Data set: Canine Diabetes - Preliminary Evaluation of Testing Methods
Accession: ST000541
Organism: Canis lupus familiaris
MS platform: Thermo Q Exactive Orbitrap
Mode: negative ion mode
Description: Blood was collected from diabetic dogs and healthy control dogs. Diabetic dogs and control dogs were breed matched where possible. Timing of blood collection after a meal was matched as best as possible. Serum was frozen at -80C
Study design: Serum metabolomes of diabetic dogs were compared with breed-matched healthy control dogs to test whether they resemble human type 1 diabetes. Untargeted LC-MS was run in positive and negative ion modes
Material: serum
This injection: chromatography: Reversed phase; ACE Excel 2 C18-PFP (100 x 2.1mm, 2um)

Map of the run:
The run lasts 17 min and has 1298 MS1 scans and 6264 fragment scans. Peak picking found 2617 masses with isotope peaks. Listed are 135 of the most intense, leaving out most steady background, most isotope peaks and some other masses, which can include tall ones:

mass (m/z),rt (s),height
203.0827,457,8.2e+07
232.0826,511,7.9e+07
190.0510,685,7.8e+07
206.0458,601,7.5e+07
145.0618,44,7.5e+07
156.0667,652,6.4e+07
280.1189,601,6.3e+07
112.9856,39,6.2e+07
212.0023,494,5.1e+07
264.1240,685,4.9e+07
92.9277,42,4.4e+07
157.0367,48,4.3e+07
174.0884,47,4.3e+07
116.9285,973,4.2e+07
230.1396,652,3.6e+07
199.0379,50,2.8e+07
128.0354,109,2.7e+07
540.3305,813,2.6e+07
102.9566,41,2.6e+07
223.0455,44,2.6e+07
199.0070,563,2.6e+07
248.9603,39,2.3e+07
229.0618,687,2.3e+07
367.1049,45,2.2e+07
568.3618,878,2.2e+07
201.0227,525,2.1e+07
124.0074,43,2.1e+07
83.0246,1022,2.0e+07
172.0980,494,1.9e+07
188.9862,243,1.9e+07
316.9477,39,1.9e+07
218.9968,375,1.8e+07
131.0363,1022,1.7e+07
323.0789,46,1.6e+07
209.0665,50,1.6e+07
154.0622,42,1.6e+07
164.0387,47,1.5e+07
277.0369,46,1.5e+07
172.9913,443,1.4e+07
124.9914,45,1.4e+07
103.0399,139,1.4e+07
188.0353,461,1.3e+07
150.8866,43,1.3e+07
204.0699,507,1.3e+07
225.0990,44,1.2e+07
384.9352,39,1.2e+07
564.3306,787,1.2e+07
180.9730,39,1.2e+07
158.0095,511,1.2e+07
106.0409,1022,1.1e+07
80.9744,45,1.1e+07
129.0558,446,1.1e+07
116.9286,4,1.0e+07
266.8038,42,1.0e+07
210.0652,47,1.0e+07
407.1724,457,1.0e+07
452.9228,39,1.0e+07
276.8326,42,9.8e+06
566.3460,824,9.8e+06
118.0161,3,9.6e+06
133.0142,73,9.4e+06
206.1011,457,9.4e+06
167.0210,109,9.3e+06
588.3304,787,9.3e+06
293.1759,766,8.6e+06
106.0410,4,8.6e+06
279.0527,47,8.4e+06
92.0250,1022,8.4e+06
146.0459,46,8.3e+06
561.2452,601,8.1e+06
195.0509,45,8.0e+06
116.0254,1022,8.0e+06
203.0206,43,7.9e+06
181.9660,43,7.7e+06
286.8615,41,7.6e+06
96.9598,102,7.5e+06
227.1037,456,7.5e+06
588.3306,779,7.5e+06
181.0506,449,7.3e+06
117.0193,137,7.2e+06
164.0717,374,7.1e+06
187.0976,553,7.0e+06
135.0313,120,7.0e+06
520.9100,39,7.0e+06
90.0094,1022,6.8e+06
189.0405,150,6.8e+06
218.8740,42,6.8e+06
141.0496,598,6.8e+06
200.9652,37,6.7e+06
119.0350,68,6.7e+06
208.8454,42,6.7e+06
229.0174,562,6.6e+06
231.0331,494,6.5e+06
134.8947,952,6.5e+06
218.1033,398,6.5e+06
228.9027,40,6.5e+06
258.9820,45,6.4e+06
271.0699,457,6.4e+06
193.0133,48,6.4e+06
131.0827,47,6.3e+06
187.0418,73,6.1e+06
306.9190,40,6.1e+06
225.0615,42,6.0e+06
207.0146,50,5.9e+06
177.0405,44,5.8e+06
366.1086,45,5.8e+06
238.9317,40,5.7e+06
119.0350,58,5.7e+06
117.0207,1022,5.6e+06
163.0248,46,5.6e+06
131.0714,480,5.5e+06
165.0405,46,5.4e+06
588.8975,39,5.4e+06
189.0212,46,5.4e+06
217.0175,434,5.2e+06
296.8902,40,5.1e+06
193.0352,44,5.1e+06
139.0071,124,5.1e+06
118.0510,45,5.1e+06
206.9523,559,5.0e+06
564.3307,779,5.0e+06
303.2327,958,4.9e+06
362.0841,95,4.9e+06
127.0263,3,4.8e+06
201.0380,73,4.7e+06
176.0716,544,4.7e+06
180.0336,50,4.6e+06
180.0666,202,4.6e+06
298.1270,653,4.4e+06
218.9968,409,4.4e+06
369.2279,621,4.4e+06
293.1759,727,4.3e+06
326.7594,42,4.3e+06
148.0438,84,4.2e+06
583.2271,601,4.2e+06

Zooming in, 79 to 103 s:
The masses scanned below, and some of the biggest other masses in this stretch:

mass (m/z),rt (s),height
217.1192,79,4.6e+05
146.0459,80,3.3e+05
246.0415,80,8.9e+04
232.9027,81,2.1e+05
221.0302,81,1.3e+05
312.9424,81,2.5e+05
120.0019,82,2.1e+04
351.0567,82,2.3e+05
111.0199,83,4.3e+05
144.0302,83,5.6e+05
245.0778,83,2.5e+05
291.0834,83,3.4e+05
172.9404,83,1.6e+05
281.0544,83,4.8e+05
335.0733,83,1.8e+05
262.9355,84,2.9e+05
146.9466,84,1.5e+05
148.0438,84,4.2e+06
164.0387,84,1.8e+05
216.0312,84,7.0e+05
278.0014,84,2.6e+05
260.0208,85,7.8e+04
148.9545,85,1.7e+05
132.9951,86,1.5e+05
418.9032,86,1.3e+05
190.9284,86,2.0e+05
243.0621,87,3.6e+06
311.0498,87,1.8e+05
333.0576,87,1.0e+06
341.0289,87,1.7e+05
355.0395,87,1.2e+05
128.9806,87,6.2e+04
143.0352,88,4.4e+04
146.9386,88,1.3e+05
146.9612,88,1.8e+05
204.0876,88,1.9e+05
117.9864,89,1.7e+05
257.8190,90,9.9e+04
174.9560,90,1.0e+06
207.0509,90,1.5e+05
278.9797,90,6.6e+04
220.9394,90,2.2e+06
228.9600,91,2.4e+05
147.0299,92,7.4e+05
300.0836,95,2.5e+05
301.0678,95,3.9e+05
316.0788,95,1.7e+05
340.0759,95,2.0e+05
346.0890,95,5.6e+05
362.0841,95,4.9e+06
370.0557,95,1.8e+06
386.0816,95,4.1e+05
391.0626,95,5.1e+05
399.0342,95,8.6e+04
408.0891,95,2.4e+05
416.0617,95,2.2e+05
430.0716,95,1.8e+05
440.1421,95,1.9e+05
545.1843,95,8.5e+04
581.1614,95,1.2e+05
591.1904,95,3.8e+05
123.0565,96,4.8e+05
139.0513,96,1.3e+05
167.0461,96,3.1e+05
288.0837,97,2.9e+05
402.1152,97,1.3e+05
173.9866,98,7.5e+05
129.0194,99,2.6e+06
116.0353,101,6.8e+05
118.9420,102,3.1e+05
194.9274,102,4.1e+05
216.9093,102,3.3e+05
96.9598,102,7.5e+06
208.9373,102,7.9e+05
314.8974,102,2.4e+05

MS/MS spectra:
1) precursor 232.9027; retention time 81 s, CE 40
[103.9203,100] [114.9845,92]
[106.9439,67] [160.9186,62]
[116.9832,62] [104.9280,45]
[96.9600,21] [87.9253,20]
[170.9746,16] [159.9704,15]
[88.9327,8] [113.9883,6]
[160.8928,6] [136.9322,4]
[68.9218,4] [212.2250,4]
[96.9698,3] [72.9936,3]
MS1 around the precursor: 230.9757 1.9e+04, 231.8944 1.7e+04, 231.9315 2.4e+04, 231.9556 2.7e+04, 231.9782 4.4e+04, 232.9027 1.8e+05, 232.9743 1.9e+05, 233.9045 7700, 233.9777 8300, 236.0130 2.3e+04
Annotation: Likely inorganic or metal-containing ion. Estimated probability 0.80. The spectrum may be mixed.

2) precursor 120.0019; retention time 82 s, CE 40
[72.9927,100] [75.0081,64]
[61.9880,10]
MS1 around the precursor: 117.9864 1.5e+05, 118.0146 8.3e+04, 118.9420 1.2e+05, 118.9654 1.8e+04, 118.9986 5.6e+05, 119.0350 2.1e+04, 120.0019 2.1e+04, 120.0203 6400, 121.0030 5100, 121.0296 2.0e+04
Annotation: Tentatively Tartronic acid, O=C(O)C(O)C(=O)O (C3H4O5, [M-H]-). What was isolated is the M+1 isotope of that ion. Estimated probability 0.63.

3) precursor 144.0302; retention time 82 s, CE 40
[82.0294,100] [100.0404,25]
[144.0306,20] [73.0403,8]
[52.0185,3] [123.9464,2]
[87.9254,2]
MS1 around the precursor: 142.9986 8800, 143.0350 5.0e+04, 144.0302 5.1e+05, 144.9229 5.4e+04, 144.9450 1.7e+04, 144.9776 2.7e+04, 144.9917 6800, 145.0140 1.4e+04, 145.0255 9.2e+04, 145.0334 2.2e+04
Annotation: Ion formula C5H6NO4-; adduct and structure open. Estimated probability 1.00.

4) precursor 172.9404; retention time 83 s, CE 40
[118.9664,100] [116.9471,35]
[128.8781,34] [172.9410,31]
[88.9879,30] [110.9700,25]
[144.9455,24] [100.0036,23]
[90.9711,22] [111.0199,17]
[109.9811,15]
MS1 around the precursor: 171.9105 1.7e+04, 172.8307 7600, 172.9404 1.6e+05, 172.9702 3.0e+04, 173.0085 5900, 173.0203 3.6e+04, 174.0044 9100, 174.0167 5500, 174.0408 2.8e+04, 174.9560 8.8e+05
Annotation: Likely inorganic or metal-containing ion. Estimated probability 0.80.

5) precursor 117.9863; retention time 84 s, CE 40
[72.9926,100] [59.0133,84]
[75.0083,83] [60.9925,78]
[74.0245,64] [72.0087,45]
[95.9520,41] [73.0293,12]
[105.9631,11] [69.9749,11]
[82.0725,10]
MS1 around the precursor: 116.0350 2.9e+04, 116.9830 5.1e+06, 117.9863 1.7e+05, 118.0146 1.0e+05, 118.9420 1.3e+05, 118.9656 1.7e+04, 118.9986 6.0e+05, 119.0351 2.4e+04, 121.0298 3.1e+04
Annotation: Ion formula C3HO5-; adduct and structure open. What was isolated is the M+1 isotope of that ion.

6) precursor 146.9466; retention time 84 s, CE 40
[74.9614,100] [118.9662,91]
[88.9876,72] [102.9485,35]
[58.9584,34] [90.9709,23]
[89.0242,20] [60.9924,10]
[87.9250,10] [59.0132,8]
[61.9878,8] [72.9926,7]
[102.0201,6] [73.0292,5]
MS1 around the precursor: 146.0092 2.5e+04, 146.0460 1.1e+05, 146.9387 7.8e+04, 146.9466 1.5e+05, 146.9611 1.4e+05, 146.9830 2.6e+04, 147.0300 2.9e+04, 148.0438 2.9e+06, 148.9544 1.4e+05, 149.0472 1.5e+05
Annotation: Likely inorganic or metal-containing ion. Estimated probability 0.80. The spectrum may be mixed.

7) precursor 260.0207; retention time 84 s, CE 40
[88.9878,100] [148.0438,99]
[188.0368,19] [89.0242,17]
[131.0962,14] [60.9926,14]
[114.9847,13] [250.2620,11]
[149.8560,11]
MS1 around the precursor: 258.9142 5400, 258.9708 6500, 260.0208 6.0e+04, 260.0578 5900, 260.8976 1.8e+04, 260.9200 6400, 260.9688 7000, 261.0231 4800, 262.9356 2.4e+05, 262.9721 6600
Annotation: C7H11NNaO6S-; most likely C6H11NO4S as [M-H+HCOONa]-. No structure assigned. This ion alone may not settle the call. Estimated probability 0.74.

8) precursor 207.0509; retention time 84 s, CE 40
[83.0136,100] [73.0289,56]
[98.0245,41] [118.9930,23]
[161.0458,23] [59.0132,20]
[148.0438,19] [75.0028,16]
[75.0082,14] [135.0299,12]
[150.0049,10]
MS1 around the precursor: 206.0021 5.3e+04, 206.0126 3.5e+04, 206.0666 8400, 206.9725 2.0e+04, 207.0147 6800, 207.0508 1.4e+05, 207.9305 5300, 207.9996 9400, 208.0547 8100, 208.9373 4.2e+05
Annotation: Ion formula C7H11O7-; adduct and structure open. Estimated probability 1.00.

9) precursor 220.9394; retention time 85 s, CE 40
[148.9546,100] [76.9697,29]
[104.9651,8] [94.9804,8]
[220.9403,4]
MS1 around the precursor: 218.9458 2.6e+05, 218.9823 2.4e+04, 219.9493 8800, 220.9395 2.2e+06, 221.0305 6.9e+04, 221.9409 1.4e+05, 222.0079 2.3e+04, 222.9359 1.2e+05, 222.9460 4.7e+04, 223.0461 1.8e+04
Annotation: Likely inorganic or metal-containing ion. Estimated probability 0.80.

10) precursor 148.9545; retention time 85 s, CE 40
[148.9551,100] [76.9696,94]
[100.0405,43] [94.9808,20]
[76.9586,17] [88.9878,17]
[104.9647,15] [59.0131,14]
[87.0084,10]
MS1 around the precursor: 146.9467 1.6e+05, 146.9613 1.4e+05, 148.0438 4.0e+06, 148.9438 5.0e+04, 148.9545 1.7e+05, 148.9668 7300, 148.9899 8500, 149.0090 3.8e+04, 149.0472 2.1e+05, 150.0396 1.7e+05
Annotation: Likely inorganic or metal-containing ion. Estimated probability 0.80. The spectrum may be mixed.

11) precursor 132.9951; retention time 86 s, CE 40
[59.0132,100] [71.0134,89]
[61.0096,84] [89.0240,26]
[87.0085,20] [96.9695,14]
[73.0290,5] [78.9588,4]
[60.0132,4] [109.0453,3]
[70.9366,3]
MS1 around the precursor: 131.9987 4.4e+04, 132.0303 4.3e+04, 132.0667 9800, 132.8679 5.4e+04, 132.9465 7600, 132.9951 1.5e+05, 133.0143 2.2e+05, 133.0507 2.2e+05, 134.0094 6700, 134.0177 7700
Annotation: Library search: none. No formula scored well. The spectrum may be mixed.

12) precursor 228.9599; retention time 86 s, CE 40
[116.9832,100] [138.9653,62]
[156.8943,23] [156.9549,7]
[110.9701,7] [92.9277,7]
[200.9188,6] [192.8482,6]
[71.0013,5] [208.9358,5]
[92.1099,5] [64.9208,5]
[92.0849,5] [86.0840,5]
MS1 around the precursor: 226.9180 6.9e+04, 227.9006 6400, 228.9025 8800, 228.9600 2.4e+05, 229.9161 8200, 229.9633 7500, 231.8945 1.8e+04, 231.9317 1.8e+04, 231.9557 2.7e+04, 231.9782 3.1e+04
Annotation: Likely inorganic or metal-containing ion. Estimated probability 0.80.

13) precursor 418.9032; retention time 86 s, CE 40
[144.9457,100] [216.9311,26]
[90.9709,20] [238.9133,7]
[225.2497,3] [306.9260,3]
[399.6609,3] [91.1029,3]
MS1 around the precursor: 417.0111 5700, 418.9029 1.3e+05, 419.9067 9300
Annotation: Likely inorganic or metal-containing ion. Estimated probability 0.80.

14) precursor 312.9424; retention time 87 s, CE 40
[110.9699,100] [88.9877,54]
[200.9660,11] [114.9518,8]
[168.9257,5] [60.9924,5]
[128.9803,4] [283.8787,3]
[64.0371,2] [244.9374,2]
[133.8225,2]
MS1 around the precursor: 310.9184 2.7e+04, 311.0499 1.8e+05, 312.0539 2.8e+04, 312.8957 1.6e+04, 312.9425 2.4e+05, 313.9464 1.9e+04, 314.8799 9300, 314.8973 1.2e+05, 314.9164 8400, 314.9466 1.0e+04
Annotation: Likely inorganic or metal-containing ion. Estimated probability 0.80.

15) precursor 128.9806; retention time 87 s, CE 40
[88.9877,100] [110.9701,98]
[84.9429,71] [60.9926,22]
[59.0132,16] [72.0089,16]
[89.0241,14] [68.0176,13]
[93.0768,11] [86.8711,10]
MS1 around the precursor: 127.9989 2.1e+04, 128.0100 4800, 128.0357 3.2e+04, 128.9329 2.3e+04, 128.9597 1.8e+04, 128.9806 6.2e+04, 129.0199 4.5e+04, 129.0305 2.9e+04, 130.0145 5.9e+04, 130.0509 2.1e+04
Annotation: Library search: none. No formula scored well. Mass differences fit H2O to 110.9701. The spectrum may be mixed.

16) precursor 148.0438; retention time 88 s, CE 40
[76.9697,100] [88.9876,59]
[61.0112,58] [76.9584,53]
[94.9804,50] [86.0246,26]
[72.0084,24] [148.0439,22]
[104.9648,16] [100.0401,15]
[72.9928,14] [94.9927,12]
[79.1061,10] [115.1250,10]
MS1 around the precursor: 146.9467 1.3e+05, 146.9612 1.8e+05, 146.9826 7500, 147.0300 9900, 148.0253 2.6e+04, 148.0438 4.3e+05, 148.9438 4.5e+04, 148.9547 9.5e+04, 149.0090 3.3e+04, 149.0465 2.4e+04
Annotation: C5H10NO2S-; most likely C5H11NO2S as [M-H]-. No structure assigned. Estimated probability 0.94.
Possible structures for C5H11NO2S [M-H]- (probability): S-Ethyl-cysteine, CCSCC(N)C(=O)O (0.19); 2-amino-3-dimethylsulfoniopropanoate, C[S+](C)CC(N)C(=O)[O-] (0.07); something else (0.74)

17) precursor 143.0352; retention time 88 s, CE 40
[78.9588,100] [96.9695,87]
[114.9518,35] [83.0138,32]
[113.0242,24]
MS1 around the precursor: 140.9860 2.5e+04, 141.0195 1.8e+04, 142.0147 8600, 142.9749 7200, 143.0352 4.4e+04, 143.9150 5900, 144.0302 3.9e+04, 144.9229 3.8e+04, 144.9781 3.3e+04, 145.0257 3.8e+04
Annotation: Ion formula C6H7O4-; adduct and structure open. Some main peaks are unassigned, so the spectrum may be mixed.

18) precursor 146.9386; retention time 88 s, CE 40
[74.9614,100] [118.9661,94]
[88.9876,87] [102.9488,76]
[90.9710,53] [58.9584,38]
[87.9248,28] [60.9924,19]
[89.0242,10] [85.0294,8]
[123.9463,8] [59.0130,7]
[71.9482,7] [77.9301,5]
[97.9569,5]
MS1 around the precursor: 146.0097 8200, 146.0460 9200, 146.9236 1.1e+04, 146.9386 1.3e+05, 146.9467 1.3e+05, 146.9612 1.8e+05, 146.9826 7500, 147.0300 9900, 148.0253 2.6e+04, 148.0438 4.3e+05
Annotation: Likely inorganic or metal-containing ion. Estimated probability 0.80. The spectrum may be mixed.

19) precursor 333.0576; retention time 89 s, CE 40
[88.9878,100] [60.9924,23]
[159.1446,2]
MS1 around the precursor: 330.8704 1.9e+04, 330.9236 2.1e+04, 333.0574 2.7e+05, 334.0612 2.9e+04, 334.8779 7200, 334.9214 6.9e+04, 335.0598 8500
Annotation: Likely inorganic or metal-containing ion. Estimated probability 0.65.

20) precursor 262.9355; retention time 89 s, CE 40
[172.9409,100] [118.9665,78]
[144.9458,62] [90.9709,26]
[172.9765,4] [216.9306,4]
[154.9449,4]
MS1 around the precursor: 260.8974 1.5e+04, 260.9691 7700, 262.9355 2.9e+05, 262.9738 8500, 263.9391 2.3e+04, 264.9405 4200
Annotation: Likely inorganic or metal-containing ion. Estimated probability 0.80.

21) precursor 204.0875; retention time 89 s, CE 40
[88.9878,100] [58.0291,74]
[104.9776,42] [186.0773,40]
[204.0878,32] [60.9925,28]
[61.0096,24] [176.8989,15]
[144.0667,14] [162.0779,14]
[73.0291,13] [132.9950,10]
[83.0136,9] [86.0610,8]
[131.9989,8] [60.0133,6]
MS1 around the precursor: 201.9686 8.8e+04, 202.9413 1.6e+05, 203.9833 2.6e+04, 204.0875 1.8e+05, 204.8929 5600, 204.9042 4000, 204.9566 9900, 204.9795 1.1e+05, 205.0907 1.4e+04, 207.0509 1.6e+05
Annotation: Ion formula C8H14NO5-; adduct and structure open. Estimated probability 0.95.

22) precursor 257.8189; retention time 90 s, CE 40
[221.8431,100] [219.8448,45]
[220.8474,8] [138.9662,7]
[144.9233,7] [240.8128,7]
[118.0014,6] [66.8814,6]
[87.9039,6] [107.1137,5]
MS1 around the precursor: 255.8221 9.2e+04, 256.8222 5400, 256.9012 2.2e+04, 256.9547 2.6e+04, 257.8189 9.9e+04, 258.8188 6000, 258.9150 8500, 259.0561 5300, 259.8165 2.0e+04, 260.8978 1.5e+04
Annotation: Likely inorganic or metal-containing ion. Estimated probability 0.80.

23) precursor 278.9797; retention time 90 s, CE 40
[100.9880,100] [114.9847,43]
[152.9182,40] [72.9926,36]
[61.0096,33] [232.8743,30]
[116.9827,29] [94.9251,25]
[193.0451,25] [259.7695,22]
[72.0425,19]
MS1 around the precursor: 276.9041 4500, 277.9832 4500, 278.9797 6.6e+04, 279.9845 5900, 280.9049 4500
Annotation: Likely inorganic or metal-containing ion. Estimated probability 0.65.

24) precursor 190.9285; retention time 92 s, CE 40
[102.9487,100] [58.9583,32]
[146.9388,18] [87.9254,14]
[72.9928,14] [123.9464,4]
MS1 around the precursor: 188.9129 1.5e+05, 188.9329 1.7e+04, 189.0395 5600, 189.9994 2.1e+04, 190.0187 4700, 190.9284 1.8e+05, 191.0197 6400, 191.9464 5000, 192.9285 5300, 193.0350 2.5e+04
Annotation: Likely inorganic or metal-containing ion. Estimated probability 0.80.

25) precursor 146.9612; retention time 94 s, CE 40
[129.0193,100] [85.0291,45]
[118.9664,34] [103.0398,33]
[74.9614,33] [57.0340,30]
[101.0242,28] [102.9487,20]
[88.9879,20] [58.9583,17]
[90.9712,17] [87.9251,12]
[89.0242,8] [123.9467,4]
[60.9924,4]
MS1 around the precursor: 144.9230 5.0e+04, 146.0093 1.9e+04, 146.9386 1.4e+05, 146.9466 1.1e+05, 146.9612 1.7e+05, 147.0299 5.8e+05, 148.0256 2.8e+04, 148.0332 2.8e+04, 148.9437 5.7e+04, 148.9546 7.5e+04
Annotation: Likely inorganic or metal-containing ion. A better scan would help confirm this. Estimated probability 0.78. The spectrum may be mixed.

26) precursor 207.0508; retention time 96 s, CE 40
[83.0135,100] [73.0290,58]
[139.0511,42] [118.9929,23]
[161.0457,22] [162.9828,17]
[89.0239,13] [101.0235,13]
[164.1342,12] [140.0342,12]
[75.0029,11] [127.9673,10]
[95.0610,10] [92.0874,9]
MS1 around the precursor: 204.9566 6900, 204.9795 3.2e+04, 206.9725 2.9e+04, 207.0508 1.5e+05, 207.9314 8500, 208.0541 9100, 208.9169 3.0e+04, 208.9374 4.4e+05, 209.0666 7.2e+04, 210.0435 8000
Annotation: Ion formula C7H11O7-; adduct and structure open. A better scan would help confirm this. Estimated probability 0.98.

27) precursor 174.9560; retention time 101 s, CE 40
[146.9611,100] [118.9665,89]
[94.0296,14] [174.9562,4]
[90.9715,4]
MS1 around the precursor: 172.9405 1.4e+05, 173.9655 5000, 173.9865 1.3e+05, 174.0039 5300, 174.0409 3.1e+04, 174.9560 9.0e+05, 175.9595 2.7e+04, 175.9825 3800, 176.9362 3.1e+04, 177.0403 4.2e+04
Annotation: Probably not a sample metabolite as such: calcium adduct ion, CaC3H3O6-. Estimated probability 0.89.

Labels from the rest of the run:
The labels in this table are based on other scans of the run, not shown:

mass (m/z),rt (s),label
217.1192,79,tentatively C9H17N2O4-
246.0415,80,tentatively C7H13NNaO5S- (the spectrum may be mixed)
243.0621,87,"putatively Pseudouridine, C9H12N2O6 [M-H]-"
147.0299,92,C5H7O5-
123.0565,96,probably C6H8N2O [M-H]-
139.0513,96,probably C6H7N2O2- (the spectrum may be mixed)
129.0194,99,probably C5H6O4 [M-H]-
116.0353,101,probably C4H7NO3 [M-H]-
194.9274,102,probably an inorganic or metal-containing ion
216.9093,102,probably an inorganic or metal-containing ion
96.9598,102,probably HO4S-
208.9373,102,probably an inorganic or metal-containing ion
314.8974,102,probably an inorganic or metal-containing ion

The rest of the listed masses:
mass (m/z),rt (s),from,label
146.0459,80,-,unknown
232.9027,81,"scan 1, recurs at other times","probably an inorganic or metal-containing ion (perhaps background, or a peak's tail)"
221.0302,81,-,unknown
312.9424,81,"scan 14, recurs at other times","probably an inorganic or metal-containing ion (perhaps background, or a peak's tail)"
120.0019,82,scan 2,perhaps an isotope peak of C3H3O5-
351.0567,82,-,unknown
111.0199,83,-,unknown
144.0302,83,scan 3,C5H6NO4-
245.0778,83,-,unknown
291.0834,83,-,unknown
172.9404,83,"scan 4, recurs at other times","probably an inorganic or metal-containing ion (perhaps background, or a peak's tail)"
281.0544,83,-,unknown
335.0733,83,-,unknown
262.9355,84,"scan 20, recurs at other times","probably an inorganic or metal-containing ion (perhaps background, or a peak's tail)"
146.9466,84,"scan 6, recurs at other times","probably an inorganic or metal-containing ion (perhaps background, or a peak's tail)"
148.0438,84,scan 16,probably C5H11NO2S [M-H]-
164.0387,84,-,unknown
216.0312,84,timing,probably [M-H+HCOONa]- of the molecule that gives 148.0438 (C5H11NO2S)
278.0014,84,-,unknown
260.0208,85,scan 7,probably C6H11NO4S [M-H+HCOONa]-
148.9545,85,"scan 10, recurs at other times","probably an inorganic or metal-containing ion (perhaps background, or a peak's tail)"
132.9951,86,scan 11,unknown
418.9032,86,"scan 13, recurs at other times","probably an inorganic or metal-containing ion (perhaps background, or a peak's tail)"
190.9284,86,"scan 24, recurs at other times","probably an inorganic or metal-containing ion (perhaps background, or a peak's tail)"
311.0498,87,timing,probably [M-H+HCOONa]- of the molecule that gives 243.0621 (putatively Pseudouridine)
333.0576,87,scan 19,probably an inorganic or metal-containing ion
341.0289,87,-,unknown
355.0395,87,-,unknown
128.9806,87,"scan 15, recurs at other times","unknown (perhaps background, or a peak's tail)"
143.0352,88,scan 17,probably C6H7O4- (the spectrum may be mixed)
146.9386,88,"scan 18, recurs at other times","probably an inorganic or metal-containing ion (perhaps background, or a peak's tail)"
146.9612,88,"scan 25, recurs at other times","probably an inorganic or metal-containing ion (perhaps background, or a peak's tail)"
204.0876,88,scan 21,C8H14NO5-
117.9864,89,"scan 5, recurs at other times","perhaps an isotope peak of C3HO5- (perhaps background, or a peak's tail)"
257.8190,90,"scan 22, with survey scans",probably an isotope peak of 255.8220
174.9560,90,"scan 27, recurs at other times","probably a calcium adduct ion (perhaps background, or a peak's tail)"
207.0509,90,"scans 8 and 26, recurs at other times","C7H11O7- (perhaps background, or a peak's tail)"
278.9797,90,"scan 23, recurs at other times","probably an inorganic or metal-containing ion (perhaps background, or a peak's tail)"
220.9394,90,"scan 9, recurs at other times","probably an inorganic or metal-containing ion (perhaps background, or a peak's tail)"
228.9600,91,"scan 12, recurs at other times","probably an inorganic or metal-containing ion (perhaps background, or a peak's tail)"
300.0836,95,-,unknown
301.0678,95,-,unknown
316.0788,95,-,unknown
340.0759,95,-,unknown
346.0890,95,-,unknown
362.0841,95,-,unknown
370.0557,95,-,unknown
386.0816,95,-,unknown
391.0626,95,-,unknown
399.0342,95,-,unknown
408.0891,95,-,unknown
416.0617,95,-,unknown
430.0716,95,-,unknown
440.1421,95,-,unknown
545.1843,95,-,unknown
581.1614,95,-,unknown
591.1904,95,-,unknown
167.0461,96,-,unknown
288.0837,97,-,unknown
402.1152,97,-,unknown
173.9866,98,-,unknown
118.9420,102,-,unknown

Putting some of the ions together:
- At 84 s, 2 masses probably come from one molecule, C5H11NO2S: 148.0438 [M-H]- and 216.0312 [M-H+HCOONa]-.
- At 87 s, 2 masses probably come from one molecule, putatively Pseudouridine (C9H12N2O6): 243.0621 [M-H]- and 311.0498 [M-H+HCOONa]-.